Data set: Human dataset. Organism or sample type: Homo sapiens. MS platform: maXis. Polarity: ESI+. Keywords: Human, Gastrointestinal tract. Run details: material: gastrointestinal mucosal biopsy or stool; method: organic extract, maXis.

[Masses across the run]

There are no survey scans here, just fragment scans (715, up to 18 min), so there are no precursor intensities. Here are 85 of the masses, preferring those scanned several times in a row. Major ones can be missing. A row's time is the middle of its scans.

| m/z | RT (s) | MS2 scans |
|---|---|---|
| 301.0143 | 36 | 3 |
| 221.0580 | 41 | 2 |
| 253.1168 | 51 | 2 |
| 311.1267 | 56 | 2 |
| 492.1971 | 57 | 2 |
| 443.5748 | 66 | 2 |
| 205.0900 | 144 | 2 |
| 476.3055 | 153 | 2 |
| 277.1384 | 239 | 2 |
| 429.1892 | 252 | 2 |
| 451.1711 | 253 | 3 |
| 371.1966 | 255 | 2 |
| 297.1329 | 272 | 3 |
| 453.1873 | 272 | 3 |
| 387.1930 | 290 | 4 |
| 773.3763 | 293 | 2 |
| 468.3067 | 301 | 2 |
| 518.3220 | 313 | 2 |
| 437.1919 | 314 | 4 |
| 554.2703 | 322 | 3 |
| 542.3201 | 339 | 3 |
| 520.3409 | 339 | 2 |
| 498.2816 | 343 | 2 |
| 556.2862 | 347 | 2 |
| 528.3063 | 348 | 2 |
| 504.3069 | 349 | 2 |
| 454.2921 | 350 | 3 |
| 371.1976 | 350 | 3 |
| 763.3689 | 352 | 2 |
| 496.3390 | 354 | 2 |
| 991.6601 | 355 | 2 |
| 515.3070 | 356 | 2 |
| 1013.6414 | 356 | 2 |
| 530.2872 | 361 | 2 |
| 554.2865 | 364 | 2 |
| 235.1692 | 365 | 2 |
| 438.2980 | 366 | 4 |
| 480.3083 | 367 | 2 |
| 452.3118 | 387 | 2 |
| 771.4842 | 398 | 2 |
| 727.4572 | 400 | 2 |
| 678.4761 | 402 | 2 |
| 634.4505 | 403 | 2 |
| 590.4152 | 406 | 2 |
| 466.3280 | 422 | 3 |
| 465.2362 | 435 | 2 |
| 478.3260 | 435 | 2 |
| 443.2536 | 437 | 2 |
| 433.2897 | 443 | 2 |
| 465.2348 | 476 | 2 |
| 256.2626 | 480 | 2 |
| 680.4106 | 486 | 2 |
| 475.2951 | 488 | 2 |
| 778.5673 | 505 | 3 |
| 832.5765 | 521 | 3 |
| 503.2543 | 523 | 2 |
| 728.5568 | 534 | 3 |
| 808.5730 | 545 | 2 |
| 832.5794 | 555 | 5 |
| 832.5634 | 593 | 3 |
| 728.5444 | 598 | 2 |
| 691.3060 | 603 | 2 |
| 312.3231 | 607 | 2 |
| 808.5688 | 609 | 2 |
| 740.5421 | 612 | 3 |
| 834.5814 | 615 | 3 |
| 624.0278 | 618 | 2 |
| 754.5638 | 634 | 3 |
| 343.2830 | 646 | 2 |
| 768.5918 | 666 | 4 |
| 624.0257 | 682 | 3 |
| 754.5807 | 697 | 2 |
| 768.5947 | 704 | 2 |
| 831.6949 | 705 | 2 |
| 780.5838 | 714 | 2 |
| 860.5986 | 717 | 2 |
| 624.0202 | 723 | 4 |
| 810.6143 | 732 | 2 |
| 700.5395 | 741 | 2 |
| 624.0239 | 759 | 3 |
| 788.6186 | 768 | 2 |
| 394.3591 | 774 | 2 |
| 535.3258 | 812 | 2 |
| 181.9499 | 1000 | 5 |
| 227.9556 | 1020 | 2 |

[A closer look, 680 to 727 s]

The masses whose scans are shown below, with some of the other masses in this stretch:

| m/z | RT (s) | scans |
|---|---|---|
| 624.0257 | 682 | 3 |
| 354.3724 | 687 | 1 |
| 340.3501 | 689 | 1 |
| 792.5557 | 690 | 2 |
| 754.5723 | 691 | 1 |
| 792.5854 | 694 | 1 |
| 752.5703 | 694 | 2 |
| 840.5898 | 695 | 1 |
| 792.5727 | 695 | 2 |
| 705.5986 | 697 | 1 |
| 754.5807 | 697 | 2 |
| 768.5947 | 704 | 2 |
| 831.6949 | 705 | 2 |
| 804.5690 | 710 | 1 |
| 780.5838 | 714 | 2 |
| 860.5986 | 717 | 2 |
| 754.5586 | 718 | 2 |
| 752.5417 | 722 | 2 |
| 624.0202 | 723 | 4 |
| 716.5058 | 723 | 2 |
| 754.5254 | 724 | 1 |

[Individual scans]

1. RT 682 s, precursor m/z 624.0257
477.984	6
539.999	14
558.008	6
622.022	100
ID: Reads as inorganic or metal-containing ion. This scan alone may not settle the call.

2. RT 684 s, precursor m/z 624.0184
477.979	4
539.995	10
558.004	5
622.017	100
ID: Reads as inorganic or metal-containing ion.

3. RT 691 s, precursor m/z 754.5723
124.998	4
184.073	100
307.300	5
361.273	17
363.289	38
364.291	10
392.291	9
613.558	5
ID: Tentative composition C43H81NO7P+.
Fragment ions:
- 124.998: C2H6O4P+
- 307.300: C21H39O+
- 361.273: C23H37O3+
- 363.289: C23H39O3+

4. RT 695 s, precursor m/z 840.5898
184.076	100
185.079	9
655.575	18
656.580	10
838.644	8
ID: Tentative composition C48H84NNaO7P+. Another ion of the same compound would help confirm this.

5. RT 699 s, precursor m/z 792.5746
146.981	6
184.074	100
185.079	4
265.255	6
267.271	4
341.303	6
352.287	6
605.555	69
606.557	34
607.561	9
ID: Tentative composition C42H83NO10P+. This spectrum alone may not be enough to confirm it.
Fragment ions:
- 341.303: C21H41O3+
- 605.555: C36H78O4P+

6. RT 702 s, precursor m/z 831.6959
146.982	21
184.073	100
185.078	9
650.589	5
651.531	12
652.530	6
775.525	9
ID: Tentative composition C47H96N2O7P+.
Fragment ions:
- 651.531: C36H76O7P+

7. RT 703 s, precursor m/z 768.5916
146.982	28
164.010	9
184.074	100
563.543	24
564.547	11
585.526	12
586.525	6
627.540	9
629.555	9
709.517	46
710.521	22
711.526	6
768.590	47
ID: Tentatively the lipid PC O-36:4 (C44H82NO7P, [M+H]+). This scan alone may not settle the call.
Fragment ions:
- 146.982: C4H4O4P+
- 164.010: C4H7NO4P+
- 586.525: C35H73NO3P+
- 709.517: C41H74O7P+
- 768.590: precursor

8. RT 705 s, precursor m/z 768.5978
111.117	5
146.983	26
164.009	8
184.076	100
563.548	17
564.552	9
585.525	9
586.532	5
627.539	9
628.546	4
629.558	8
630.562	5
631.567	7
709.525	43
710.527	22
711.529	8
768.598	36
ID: Neutral losses: C3H9N to 709.525. Low-mass fragments fit 111.117 C8H15+. Formula: undetermined. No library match.

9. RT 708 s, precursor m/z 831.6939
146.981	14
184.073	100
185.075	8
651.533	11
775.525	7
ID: C47H96N2O7P+; most likely C47H95N2O7P as [M+H]+. No structure assigned.
Fragment ions:
- 651.533: C36H76O7P+

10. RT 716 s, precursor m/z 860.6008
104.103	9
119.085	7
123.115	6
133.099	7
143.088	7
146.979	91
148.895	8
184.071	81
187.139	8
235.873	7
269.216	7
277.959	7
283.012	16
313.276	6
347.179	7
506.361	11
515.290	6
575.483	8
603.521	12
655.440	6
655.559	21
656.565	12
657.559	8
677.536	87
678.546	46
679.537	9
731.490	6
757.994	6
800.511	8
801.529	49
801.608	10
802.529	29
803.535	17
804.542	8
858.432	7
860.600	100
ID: Tentative composition C46H87NO11P+.
Fragment ions:
- 119.085: C9H11+
- 123.115: C9H15+
- 133.099: C10H13+
- 283.012: C15H8O4P+
- 506.361: C26H53NO6P+
- 575.483: C33H67O7+
- 656.565: C39H79NO4P+
- 801.529: C43H78O11P+
- 803.535: C43H80O11P+
- 860.600: precursor

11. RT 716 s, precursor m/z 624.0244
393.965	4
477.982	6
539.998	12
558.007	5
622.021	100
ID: Reads as inorganic or metal-containing ion. This scan alone may not settle the call.

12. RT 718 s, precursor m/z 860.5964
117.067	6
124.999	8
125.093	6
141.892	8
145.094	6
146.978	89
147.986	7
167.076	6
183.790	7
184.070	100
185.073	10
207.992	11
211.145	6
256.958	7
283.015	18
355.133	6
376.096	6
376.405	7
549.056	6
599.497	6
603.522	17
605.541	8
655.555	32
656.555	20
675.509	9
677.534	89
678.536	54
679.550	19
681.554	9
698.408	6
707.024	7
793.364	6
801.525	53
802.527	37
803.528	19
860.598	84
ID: Tentative composition C46H87NO11P+.
Fragment ions:
- 124.999: C2H6O4P+
- 147.986: C3H2NO6+
- 211.145: C9H24O3P+
- 283.015: C15H8O4P+
- 599.497: C39H67O4+
- 656.555: C42H74NO4+
- 681.554: C41H78O5P+
- 801.525: C43H78O11P+
- 860.598: precursor

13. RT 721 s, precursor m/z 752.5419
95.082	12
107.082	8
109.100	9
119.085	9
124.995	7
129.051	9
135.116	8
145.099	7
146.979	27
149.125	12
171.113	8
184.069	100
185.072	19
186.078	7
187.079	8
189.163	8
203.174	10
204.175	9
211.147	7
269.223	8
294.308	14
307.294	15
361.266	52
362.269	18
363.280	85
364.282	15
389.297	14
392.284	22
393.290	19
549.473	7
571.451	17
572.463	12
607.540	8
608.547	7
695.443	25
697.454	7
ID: Tentative composition C39H79NO10P+. This scan alone may not settle the call.
Fragment ions:
- 109.100: C8H13+
- 119.085: C9H11+
- 135.116: C10H15+
- 189.163: C14H21+
- 204.175: C14H22N+
- 211.147: C16H19+
- 571.451: C33H63O7+
- 572.463: C36H62NO4+
- 607.540: C35H76O5P+

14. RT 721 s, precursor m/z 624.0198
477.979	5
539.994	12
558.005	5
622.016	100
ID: Reads as inorganic or metal-containing ion.

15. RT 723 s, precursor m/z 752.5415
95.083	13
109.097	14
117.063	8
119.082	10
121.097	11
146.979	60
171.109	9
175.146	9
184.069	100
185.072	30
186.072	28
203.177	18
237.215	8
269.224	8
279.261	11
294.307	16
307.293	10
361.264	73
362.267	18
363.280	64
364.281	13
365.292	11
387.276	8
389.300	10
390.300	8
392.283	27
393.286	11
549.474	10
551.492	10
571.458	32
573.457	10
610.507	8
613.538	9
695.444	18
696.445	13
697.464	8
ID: Tentative composition C39H79NO10P+. This scan alone may not settle the call.
Fragment ions:
- 203.177: C15H23+
- 269.224: C20H29+
- 389.300: C25H41O3+
- 390.300: C24H40NO3+
- 613.538: C37H73O6+

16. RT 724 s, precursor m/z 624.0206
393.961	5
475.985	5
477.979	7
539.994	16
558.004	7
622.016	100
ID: Reads as inorganic or metal-containing ion.

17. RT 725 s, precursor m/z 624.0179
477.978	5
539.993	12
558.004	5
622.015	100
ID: Reads as inorganic or metal-containing ion.

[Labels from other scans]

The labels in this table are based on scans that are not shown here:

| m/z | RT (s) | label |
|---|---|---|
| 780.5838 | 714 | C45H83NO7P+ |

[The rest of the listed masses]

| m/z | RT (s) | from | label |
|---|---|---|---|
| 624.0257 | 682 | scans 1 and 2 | probably an inorganic or metal-containing ion |
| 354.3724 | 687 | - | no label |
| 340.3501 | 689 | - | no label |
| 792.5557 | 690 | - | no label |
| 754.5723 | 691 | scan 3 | tentatively C43H81NO7P+ |
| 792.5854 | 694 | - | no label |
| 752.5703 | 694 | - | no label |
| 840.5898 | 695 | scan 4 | tentatively C48H84NNaO7P+ |
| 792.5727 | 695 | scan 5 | tentatively C42H83NO10P+ |
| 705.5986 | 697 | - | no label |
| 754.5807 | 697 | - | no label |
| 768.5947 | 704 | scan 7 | tentatively PC O-36:4, C44H82NO7P [M+H]+ |
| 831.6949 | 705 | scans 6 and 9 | probably C47H95N2O7P [M+H]+ |
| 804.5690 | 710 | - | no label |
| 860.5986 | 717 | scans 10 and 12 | tentatively C46H87NO11P+ |
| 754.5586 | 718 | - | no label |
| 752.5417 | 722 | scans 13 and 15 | tentatively C39H79NO10P+ |
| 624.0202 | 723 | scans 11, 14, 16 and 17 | probably an inorganic or metal-containing ion |
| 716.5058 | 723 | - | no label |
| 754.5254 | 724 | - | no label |